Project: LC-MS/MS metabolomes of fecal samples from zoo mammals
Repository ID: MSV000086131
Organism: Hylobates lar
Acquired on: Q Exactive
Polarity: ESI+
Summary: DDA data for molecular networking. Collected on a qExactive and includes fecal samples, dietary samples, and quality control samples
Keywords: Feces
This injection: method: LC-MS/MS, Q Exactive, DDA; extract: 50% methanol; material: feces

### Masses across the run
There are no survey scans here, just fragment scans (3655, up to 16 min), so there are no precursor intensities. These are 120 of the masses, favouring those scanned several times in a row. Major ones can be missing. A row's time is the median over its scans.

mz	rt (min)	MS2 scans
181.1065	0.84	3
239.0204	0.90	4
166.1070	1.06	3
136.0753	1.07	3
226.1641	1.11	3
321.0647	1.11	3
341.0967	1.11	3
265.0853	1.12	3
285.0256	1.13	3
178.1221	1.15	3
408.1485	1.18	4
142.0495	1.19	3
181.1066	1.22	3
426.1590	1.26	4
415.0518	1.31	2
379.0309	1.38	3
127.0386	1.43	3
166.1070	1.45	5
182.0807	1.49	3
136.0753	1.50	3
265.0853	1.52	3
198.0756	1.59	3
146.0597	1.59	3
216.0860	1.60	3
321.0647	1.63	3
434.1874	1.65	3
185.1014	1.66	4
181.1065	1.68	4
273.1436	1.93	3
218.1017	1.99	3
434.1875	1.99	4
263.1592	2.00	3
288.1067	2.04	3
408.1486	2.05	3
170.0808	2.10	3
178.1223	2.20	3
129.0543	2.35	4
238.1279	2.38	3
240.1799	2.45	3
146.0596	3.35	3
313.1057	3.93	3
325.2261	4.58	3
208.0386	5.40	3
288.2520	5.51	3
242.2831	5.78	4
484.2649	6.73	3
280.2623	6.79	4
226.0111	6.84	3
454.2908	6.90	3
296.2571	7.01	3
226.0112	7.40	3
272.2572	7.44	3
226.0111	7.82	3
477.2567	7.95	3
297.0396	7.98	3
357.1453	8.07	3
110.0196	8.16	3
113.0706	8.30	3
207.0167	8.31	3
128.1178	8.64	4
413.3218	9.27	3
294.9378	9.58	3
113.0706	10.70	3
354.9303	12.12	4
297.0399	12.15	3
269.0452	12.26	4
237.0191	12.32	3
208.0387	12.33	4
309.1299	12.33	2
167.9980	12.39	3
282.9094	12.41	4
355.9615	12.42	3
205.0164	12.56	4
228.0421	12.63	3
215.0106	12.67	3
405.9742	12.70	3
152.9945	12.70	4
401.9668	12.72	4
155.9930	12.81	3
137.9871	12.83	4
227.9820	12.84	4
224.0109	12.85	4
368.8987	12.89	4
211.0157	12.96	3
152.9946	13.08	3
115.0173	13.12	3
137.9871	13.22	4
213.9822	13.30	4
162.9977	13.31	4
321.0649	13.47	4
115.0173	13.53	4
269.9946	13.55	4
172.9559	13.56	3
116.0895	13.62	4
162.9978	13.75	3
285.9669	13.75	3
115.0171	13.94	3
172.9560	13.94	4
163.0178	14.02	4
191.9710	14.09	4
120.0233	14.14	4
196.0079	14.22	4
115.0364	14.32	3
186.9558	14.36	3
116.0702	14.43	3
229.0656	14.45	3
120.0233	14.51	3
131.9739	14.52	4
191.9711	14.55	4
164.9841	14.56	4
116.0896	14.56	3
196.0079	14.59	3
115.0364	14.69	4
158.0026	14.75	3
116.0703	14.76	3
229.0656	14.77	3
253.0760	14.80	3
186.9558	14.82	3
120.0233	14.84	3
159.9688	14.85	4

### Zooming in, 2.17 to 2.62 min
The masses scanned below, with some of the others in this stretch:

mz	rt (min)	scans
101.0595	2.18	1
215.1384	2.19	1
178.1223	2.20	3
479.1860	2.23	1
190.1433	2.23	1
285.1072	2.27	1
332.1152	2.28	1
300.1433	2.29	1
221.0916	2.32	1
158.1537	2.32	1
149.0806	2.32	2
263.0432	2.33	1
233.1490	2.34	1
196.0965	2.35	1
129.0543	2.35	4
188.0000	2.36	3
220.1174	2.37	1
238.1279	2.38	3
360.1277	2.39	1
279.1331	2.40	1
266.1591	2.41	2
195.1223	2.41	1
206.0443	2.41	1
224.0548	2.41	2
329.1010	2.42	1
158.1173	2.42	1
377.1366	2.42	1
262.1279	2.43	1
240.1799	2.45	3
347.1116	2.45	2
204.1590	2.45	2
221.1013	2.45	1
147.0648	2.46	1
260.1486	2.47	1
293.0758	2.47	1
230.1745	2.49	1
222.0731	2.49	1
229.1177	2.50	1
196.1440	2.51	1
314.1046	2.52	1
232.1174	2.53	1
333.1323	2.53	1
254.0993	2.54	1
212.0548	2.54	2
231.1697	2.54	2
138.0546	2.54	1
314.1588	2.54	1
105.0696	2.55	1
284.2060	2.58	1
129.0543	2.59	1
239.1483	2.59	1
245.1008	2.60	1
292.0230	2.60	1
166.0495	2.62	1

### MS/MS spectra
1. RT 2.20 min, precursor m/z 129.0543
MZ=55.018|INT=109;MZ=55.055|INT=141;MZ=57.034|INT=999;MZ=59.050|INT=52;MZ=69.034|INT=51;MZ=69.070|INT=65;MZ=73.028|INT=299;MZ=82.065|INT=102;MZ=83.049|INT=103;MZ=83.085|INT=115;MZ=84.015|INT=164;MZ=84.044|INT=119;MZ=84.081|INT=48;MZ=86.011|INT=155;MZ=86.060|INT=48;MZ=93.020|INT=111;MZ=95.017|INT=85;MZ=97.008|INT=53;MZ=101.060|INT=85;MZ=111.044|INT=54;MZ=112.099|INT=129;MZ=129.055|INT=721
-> The ion is C6H9O3+. Confidence 0.99.
Assigned peaks: 55.018 = C3H3O+ (C3H6O2 lost); 55.055 = C4H7+ (C2H2O3 lost); 57.034 = C3H5O+ (C3H4O2 lost); 59.050 = C3H7O+ (C3H2O2 lost); 69.034 = C4H5O+ (C2H4O2 lost); 73.028 = C3H5O2+ (C3H4O lost); 83.049 = C5H7O+ (CH2O2 lost); 101.060 = C5H9O2+ (CO lost); 111.044 = C6H7O2+ (H2O lost); 129.055 = precursor

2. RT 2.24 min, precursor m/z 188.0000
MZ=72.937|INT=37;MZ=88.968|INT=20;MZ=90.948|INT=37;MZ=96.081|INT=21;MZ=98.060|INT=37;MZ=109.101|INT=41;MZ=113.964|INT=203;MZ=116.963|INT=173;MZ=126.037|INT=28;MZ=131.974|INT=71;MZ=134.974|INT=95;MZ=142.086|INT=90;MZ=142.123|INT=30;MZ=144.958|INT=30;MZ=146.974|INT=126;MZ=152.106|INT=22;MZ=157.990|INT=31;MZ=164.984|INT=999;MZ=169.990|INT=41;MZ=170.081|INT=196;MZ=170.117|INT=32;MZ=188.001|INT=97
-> Likely inorganic or metal-containing ion. Confidence 0.80.

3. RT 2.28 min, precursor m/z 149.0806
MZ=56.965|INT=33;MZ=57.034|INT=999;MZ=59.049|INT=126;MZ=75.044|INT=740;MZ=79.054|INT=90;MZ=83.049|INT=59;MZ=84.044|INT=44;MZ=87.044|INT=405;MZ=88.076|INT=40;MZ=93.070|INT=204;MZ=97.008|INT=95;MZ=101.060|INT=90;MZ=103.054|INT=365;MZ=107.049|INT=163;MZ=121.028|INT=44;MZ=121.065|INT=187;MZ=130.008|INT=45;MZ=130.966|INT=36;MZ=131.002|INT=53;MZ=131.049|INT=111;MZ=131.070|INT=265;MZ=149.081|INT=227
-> The ion is C6H13O4+. Confidence 0.99.
Assigned peaks: 57.034 = C3H5O+ (C3H8O3 lost); 59.049 = C3H7O+ (C3H6O3 lost); 75.044 = C3H7O2+ (C3H6O2 lost); 83.049 = C5H7O+; 87.044 = C4H7O2+ (C2H6O2 lost); 101.060 = C5H9O2+ (CH4O2 lost); 131.070 = C6H11O3+ (H2O lost); 149.081 = precursor

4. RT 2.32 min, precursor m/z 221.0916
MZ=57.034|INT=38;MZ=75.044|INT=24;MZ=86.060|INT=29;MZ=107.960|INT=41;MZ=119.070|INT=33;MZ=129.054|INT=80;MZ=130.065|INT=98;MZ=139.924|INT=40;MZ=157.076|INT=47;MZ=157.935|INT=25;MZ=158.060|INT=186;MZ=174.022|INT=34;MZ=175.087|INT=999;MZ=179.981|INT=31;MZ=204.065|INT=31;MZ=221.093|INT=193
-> Likely formula C11H12N2O3 ([M+H]+, ion C11H13N2O3+). Confidence 0.93.
Assigned peaks: 129.054 = C6H9O3+ (C5H4N2 lost); 130.065 = C9H8N+ (C2H5NO3 lost); 157.076 = C10H9N2+ (CH2O2 + H2O lost); 158.060 = C10H8NO+ (CH5NO2 lost); 175.087 = C10H11N2O+ (CH2O2 lost); 221.093 = precursor
Ranked candidates for C11H12N2O3 [M+H]+: Oxindolylalanine, NC(CC1C(=O)Nc2ccccc21)C(=O)O 0.37; O=C(O)C1CC2c3ccccc3NOC2N1 0.04; 2-(3-amino-2-oxo-3,4-dihydro-1H-quinolin-4-yl)acetic acid, NC1C(=O)Nc2ccccc2C1CC(=O)O 0.04; O=C(O)C1CC2(O)c3ccccc3NC2N1 0.03; not listed 0.52

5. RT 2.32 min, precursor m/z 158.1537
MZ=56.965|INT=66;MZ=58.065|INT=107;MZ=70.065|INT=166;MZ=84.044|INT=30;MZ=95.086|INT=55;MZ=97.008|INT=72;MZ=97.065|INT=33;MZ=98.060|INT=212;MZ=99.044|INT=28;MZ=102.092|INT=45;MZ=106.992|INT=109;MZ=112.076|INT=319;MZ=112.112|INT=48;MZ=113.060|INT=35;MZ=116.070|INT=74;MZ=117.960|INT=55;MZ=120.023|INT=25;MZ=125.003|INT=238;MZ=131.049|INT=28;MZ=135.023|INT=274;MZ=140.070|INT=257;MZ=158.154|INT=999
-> Best ion formula, uncertain: C9H20NO+. May be an in-source fragment.

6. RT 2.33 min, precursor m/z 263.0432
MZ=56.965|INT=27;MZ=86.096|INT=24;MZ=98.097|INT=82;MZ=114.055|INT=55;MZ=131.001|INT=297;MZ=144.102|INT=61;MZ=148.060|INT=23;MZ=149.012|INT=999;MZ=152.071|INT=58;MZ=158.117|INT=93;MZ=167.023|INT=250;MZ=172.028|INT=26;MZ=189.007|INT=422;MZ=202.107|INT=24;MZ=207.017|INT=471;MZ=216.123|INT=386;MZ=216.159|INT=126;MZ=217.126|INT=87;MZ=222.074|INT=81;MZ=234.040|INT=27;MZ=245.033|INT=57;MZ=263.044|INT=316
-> Likely metal adduct ion. Confidence 0.53.

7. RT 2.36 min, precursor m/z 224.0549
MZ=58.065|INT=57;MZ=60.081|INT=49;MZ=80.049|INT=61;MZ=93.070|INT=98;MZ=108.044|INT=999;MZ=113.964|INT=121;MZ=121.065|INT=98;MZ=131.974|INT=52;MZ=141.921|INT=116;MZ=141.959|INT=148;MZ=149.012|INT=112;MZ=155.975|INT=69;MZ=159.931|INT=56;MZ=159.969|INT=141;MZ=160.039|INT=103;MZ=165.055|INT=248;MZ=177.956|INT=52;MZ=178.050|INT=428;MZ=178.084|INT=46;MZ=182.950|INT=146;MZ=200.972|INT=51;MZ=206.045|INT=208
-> The ion is C10H10NO5+. Confidence 0.98.
Assigned peaks: 80.049 = C5H6N+; 93.070 = C7H9+; 108.044 = C6H6NO+; 121.065 = C8H9O+; 160.039 = C9H6NO2+ (CH2O2 + H2O lost); 165.055 = C9H9O3+ (CHNO2 lost); 178.050 = C9H8NO3+ (CH2O2 lost); 206.045 = C10H8NO4+ (H2O lost)
Ranked candidates for C10H9NO5 [M+H]+: O=Cc1ccc2n1C(CC(=O)O)C(=O)OC2 (in silico) 0.10; O=C1C=CC(=NC(CC(=O)O)C(=O)O)C=C1 (in silico) 0.03; not listed 0.87

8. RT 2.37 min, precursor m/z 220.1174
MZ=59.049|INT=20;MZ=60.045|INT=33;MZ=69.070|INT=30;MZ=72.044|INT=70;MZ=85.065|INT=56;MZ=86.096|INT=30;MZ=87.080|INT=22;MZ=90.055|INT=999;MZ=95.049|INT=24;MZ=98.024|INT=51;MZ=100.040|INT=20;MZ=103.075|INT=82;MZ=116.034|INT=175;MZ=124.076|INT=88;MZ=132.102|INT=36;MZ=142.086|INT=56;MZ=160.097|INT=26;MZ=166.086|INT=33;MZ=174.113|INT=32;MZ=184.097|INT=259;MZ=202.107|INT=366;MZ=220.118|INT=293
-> Likely formula C9H17NO5 ([M+H]+, ion C9H18NO5+). Confidence 1.00.
Assigned peaks: 72.044 = C3H6NO+; 85.065 = C5H9O+; 90.055 = C3H8NO2+; 98.024 = C4H4NO2+; 103.075 = C5H11O2+; 116.034 = C4H6NO3+; 124.076 = C7H10NO+; 142.086 = C7H12NO2+ (C2H6O3 lost); 184.097 = C9H14NO3+ (2 H2O lost); 202.107 = C9H16NO4+ (H2O lost); 220.118 = precursor
Ranked candidates for C9H17NO5 [M+H]+: pantothenic acid, CC(C)(CO)C(O)C(=O)NCCC(=O)O 0.43; not listed 0.57

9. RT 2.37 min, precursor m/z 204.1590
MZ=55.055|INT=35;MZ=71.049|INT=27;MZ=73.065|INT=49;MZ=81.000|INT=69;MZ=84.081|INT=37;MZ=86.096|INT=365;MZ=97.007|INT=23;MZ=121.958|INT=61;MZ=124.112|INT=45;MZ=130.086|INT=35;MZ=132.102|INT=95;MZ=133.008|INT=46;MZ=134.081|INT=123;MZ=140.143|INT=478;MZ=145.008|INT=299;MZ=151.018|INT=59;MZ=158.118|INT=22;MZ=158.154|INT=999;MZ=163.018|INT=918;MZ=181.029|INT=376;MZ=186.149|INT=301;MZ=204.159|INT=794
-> Likely formula C10H21NO3 ([M+H]+, ion C10H22NO3+). Confidence 0.95.
Assigned peaks: 73.065 = C4H9O+; 86.096 = C5H12N+; 124.112 = C8H14N+; 132.102 = C6H14NO2+ (C4H8O lost); 134.081 = C5H12NO3+ (C5H10 lost); 140.143 = C9H18N+ (CH2O2 + H2O lost); 158.154 = C9H20NO+ (CH2O2 lost); 186.149 = C10H20NO2+ (H2O lost); 204.159 = precursor
Ranked candidates for C10H21NO3 [M+H]+: 2-(3-hydroxybutan-2-ylamino)-4-methylpentanoic acid, CC(C)CC(NC(C)C(C)O)C(=O)O 0.36; CCC(C)C(NC(C)C(C)O)C(=O)O (in silico) 0.05; not listed 0.59

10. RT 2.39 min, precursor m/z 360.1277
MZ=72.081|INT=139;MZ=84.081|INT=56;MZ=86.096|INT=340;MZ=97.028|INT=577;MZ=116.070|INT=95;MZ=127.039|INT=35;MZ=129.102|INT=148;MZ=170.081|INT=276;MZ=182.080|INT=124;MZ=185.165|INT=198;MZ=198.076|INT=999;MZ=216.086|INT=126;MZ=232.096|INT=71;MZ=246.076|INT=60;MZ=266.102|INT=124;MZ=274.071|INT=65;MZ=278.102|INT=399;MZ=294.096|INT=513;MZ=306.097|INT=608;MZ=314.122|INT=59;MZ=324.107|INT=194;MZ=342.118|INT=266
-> Likely formula C15H21NO9 ([M+H]+, ion C15H22NO9+). Confidence 0.82.
Assigned peaks: 72.081 = C4H10N+; 84.081 = C5H10N+; 86.096 = C5H12N+; 97.028 = C5H5O2+; 116.070 = C5H10NO2+; 170.081 = C8H12NO3+; 182.080 = C9H12NO3+; 198.076 = C9H12NO4+; 216.086 = C9H14NO5+; 232.096 = C13H14NO3+; 246.076 = C13H12NO4+; 266.102 = C13H16NO5+ (C2H6O4 lost); 274.071 = C14H12NO5+; 278.102 = C14H16NO5+; 294.096 = C14H16NO6+; 306.097 = C15H16NO6+ (3 H2O lost); 324.107 = C15H18NO7+ (2 H2O lost); 342.118 = C15H20NO8+ (H2O lost)
Ranked candidates for C15H21NO9 [M+H]+: O=C(O)C(Cc1ccc(O)c(O)c1)NCC1(O)OCC(O)C(O)C1O 0.08; O=C(O)C(Cc1ccc(O)c(O)c1)NCC1(O)OC(CO)C(O)C1O (in silico) 0.05; not listed 0.87

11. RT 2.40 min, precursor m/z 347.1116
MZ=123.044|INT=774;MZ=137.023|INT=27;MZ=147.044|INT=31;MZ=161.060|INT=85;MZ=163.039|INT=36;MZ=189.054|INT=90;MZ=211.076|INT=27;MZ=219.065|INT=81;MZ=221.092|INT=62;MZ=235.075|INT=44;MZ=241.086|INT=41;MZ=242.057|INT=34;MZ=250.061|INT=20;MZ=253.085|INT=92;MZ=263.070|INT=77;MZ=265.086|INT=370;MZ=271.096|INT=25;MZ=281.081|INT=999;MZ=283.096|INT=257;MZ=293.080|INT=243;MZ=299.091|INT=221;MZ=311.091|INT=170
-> Likely formula C18H18O7 ([M+H]+, ion C18H19O7+). Confidence 0.88.
Assigned peaks: 123.044 = C7H7O2+; 161.060 = C10H9O2+; 189.054 = C11H9O3+; 219.065 = C12H11O4+; 235.075 = C16H11O2+; 241.086 = C15H13O3+; 253.085 = C16H13O3+ (C2H6O4 lost); 263.070 = C17H11O3+; 265.086 = C17H13O3+; 281.081 = C17H13O4+; 283.096 = C17H15O4+ (CH2O2 + H2O lost); 293.080 = C18H13O4+ (3 H2O lost); 299.091 = C17H15O5+ (CH4O2 lost); 311.091 = C18H15O5+ (2 H2O lost)

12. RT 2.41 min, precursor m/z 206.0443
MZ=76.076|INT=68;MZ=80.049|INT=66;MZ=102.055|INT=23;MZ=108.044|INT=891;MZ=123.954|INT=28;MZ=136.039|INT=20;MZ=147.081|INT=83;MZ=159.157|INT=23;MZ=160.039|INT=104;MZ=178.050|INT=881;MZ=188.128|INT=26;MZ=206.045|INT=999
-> The ion is C10H8NO4+. Confidence 0.96.
Assigned peaks: 108.044 = C6H6NO+ (C4H2O3 lost); 160.039 = C9H6NO2+ (CH2O2 lost); 178.050 = C9H8NO3+ (CO lost); 206.045 = precursor

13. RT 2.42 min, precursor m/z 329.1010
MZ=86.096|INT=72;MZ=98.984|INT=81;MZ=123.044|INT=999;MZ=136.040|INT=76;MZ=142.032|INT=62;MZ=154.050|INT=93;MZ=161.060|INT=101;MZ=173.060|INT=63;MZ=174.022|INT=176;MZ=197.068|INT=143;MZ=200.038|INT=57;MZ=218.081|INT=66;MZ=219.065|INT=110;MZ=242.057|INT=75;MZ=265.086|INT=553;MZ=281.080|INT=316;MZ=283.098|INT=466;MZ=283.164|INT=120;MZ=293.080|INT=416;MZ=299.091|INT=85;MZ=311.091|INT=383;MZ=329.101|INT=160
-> Elutes with scan 11, and together they fit one molecule, C18H18O7, as [M+H]+ there and [M+H-H2O]+ here. The ion is then C18H17O6+.
Assigned peaks: 123.044 = C7H7O2+; 161.060 = C10H9O2+; 173.060 = C11H9O2+; 219.065 = C12H11O4+; 265.086 = C17H13O3+ (CH2O2 + H2O lost); 281.080 = C17H13O4+ (CH4O2 lost); 293.080 = C18H13O4+ (2 H2O lost); 299.091 = C17H15O5+ (CH2O lost); 311.091 = C18H15O5+ (H2O lost); 329.101 = precursor

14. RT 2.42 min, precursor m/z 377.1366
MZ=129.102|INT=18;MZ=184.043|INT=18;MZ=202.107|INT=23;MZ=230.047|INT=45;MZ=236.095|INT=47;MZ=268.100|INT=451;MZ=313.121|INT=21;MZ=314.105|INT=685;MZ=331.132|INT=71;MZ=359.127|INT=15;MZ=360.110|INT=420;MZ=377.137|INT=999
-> Tentative formulas, best first: C15H25N2O7S+ 0.73. Top candidate: [M+H]+ of C15H24N2O7S. If C15H25N2O7S+: assigned ions: 360.110 C15H22NO7S+, 331.132 C14H23N2O5S+, 314.105 C14H20NO5S+, 268.100 C13H18NO3S+, 236.095 C9H18NO4S+, 230.047 C9H12NO4S+. Losses from the precursor: NH3 to 360.110, CH2O2 to 331.132.

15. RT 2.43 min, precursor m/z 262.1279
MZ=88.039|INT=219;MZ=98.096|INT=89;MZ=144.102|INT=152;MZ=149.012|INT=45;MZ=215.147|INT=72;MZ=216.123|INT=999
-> Likely formula C11H19NO6 ([M+H]+, ion C11H20NO6+). Confidence 0.98.
Assigned peaks: 88.039 = C3H6NO2+; 98.096 = C6H12N+; 144.102 = C7H14NO2+; 216.123 = C10H18NO4+ (CH2O2 lost)

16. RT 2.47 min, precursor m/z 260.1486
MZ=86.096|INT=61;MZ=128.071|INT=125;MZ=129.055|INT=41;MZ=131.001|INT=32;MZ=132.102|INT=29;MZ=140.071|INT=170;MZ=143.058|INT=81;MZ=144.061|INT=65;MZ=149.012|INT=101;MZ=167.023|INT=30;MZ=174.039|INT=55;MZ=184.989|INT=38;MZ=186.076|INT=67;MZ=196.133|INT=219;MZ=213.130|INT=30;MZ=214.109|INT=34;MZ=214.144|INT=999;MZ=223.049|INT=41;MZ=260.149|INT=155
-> Likely formula C12H21NO5 ([M+H]+, ion C12H22NO5+). Confidence 0.95.
Assigned peaks: 86.096 = C5H12N+; 128.071 = C6H10NO2+; 129.055 = C6H9O3+; 140.071 = C7H10NO2+; 174.039 = C6H8NO5+ (C6H14 lost); 186.076 = C8H12NO4+ (C4H10O lost); 196.133 = C11H18NO2+ (CH2O2 + H2O lost); 214.144 = C11H20NO3+ (CH2O2 lost); 260.149 = precursor

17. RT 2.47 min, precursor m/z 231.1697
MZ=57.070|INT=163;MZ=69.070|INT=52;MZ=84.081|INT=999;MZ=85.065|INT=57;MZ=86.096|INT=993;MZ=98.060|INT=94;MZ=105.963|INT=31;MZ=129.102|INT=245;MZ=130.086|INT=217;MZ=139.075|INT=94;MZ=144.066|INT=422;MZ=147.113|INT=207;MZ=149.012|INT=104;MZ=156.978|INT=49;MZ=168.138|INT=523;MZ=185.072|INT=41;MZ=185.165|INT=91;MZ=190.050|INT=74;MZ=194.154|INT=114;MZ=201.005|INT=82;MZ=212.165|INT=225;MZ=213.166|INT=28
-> Likely formula C11H22N2O3 ([M+H]+, ion C11H23N2O3+). Confidence 0.93.
Assigned peaks: 57.070 = C4H9+; 69.070 = C5H9+; 84.081 = C5H10N+; 85.065 = C5H9O+; 86.096 = C5H12N+; 98.060 = C5H8NO+; 129.102 = C6H13N2O+; 130.086 = C6H12NO2+; 139.075 = C8H11O2+; 144.066 = C6H10NO3+ (C5H13N lost); 147.113 = C6H15N2O2+ (C5H8O lost); 168.138 = C10H18NO+ (CH5NO2 lost); 185.165 = C10H21N2O+ (CH2O2 lost)

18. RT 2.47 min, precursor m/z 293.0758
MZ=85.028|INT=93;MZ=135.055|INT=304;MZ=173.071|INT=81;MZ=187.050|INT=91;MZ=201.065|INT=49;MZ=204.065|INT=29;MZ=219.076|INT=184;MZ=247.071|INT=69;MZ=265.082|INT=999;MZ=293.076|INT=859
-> The ion is C13H13N2O6+. Confidence 0.99.
Assigned peaks: 85.028 = C4H5O2+; 135.055 = C7H7N2O+; 173.071 = C10H9N2O+; 187.050 = C10H7N2O2+; 201.065 = C11H9N2O2+ (C2H4O4 lost); 219.076 = C11H11N2O3+ (C2H2O3 lost); 247.071 = C12H11N2O4+ (CH2O2 lost); 265.082 = C12H13N2O5+ (CO lost); 293.076 = precursor

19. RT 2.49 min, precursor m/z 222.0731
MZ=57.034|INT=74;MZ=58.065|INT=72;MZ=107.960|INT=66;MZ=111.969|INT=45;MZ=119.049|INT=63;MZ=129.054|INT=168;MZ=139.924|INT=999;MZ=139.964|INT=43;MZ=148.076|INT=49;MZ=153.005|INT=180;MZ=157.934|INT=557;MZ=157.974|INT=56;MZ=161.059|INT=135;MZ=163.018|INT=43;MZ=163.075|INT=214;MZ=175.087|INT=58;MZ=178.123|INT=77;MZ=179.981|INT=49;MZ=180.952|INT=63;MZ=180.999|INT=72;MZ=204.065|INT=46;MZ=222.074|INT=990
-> Best ion formula, uncertain: C9H13NNaO4+. This ion alone may not settle the call. Much of the strong signal is not assigned to this ion.

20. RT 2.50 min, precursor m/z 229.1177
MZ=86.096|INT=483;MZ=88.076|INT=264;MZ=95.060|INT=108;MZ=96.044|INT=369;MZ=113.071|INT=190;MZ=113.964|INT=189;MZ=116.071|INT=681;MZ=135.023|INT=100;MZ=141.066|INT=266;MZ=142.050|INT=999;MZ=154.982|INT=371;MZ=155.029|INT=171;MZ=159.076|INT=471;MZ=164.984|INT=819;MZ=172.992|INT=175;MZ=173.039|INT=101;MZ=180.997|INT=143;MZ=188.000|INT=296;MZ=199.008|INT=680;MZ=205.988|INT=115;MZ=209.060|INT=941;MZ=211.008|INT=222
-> Best ion formula, uncertain: C10H17N2O4+.

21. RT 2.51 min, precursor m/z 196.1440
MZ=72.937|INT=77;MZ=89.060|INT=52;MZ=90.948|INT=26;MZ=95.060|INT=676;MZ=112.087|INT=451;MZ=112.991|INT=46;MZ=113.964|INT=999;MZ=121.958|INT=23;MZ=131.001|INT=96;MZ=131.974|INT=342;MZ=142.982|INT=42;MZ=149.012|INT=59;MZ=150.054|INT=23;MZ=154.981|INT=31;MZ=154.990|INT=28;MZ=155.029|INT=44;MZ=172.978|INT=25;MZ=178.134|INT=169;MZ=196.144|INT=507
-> Losses from the precursor: H2O to 178.134. Small ions: 112.087 C5H10N3+, 95.060 C5H7N2+.

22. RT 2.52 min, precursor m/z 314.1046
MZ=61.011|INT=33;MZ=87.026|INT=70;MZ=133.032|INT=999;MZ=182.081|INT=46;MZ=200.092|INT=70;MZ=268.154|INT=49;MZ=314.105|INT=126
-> Best ion formula, uncertain: C14H20NO5S+. Confidence 0.73.
Assigned peaks: 87.026 = C4H7S+; 133.032 = C5H9O2S+; 182.081 = C9H12NO3+; 200.092 = C9H14NO4+; 314.105 = precursor

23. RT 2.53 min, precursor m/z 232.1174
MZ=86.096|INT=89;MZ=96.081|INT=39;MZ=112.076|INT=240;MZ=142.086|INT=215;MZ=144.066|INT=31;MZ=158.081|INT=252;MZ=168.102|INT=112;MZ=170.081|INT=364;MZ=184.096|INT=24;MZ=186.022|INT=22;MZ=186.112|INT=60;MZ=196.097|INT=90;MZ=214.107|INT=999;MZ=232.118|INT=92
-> Likely formula C10H17NO5 ([M+H]+, ion C10H18NO5+). Confidence 0.84.
Assigned peaks: 86.096 = C5H12N+; 112.076 = C6H10NO+; 142.086 = C7H12NO2+ (C3H6O3 lost); 158.081 = C7H12NO3+ (C3H6O2 lost); 168.102 = C9H14NO2+ (CH2O2 + H2O lost); 170.081 = C8H12NO3+ (C2H6O2 lost); 186.112 = C9H16NO3+ (CH2O2 lost); 196.097 = C10H14NO3+ (2 H2O lost); 214.107 = C10H16NO4+ (H2O lost); 232.118 = precursor
Ranked candidates for C10H17NO5 [M+H]+: O=C(O)C1CCCCC(=O)N1CC(O)CO (in silico) 0.12; not listed 0.88

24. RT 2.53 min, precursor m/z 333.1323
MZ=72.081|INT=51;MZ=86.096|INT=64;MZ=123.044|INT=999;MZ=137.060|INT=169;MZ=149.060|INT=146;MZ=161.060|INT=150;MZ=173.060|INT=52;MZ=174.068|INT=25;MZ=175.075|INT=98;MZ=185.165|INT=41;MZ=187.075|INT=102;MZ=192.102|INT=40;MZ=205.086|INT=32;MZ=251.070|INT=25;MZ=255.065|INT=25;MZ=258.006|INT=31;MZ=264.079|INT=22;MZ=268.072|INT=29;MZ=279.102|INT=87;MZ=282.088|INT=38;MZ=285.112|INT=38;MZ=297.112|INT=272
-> Likely formula C18H20O6 ([M+H]+, ion C18H21O6+). Confidence 0.96.
Assigned peaks: 123.044 = C7H7O2+; 137.060 = C8H9O2+; 149.060 = C9H9O2+; 161.060 = C10H9O2+; 173.060 = C11H9O2+; 175.075 = C11H11O2+; 187.075 = C12H11O2+; 279.102 = C18H15O3+ (3 H2O lost); 297.112 = C18H17O4+ (2 H2O lost)

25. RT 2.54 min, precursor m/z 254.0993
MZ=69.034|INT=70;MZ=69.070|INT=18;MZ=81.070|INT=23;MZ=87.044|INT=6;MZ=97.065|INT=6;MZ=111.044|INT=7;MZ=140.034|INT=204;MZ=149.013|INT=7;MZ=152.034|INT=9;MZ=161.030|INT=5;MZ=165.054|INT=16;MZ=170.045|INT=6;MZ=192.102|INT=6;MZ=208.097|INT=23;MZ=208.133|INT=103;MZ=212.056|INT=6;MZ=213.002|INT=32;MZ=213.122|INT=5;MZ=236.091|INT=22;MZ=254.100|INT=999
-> Appears at about the same time as scan 23, and together they fit one molecule, C10H17NO5, as [M+H]+ there and [M+Na]+ here. That would make the ion C10H17NNaO5+.
Assigned peaks: 69.034 = C4H5O+; 69.070 = C5H9+; 81.070 = C6H9+; 140.034 = C6H6NO3+; 152.034 = C7H6NO3+; 165.054 = C9H9O3+; 254.100 = precursor

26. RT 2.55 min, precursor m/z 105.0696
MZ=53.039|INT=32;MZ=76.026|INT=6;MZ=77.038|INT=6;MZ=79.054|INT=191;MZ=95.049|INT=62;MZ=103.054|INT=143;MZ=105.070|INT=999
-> The ion is C8H9+. Confidence 1.00.
Assigned peaks: 53.039 = C4H5+ (C4H4 lost); 79.054 = C6H7+ (C2H2 lost); 105.070 = precursor

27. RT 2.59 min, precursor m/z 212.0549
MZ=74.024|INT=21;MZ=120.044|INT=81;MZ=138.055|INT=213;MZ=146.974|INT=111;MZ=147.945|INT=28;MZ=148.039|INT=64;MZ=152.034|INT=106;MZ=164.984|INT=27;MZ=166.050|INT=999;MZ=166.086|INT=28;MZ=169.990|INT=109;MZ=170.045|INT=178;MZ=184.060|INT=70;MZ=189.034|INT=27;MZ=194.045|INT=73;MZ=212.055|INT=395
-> Best ion formula, uncertain: C9H10NO5+. Confidence 0.80.
Assigned peaks: 120.044 = C7H6NO+ (C2H4O4 lost); 138.055 = C7H8NO2+ (C2H2O3 lost); 148.039 = C8H6NO2+ (CH2O2 + H2O lost); 152.034 = C7H6NO3+ (C2H4O2 lost); 166.050 = C8H8NO3+ (CH2O2 lost); 170.045 = C7H8NO4+ (C2H2O lost); 184.060 = C8H10NO4+ (CO lost); 194.045 = C9H8NO4+ (H2O lost); 212.055 = precursor
Ranked candidates for C9H9NO5 [M+H]+: Betalamic acid, O=CC=C1C=C(C(=O)O)NC(C(=O)O)C1 0.16; O=CC(C(=O)O)=C1C=CNC(C(=O)O)C1 0.12; O=C(O)C(=O)C=CC1=CNC(C(=O)O)C1 0.12; not listed 0.60

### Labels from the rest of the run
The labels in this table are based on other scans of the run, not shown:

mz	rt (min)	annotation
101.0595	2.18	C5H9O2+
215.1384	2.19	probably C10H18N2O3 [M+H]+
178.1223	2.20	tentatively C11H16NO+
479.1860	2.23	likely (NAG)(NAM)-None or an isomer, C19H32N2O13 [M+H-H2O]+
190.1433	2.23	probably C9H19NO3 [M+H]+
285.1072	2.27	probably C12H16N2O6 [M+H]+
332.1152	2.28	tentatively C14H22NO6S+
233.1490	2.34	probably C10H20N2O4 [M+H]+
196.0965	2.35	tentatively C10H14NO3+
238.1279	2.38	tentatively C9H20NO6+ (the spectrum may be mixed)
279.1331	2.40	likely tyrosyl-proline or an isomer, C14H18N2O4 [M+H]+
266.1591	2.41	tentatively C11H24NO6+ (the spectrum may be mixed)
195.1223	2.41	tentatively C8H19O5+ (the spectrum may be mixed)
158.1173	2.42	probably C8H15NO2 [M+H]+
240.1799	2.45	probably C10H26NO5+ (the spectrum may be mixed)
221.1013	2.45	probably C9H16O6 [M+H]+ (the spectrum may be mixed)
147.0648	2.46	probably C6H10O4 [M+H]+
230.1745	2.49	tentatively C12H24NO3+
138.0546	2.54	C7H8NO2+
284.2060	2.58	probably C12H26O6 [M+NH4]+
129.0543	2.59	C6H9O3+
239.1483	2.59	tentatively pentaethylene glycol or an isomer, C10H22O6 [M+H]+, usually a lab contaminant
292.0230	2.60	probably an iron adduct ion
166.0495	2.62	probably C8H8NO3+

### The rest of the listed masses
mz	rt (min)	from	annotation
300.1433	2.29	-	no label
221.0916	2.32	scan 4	probably C11H12N2O3 [M+H]+
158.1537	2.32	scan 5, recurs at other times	tentatively C9H20NO+ (perhaps background, or a peak's tail)
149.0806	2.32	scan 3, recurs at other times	C6H13O4+ (perhaps background, or a peak's tail)
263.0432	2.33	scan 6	probably a metal adduct ion
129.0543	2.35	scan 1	C6H9O3+
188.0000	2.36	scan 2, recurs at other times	probably an inorganic or metal-containing ion (perhaps background, or a peak's tail)
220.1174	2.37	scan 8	probably C9H17NO5 [M+H]+
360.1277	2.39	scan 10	probably C15H21NO9 [M+H]+
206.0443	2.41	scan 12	C10H8NO4+
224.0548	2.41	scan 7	C10H10NO5+
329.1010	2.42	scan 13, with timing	probably [M+H-H2O]+ of the molecule that gives 347.1116 (C18H18O7)
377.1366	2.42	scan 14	no label
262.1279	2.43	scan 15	probably C11H19NO6 [M+H]+
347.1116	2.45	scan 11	probably C18H18O7 [M+H]+
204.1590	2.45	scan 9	probably C10H21NO3 [M+H]+
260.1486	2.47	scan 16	probably C12H21NO5 [M+H]+
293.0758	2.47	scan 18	C13H13N2O6+
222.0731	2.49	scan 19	tentatively C9H13NNaO4+ (the spectrum may be mixed)
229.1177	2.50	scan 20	tentatively C10H17N2O4+
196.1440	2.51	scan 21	no label
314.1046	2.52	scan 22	tentatively C14H20NO5S+
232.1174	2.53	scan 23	probably C10H17NO5 [M+H]+
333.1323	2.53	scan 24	probably C18H20O6 [M+H]+
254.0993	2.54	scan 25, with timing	probably [M+Na]+ of the molecule that gives 232.1174 (C10H17NO5)
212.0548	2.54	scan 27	tentatively C9H10NO5+
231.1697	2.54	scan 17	probably C11H22N2O3 [M+H]+
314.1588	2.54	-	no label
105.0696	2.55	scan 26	C8H9+
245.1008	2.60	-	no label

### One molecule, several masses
- At 2.45 min, 2 masses probably come from one molecule, C18H18O7: 347.1116 [M+H]+ and 329.1010 [M+H-H2O]+.
- At 2.53 min, 2 masses probably come from one molecule, C10H17NO5: 232.1174 [M+H]+ and 254.0993 [M+Na]+.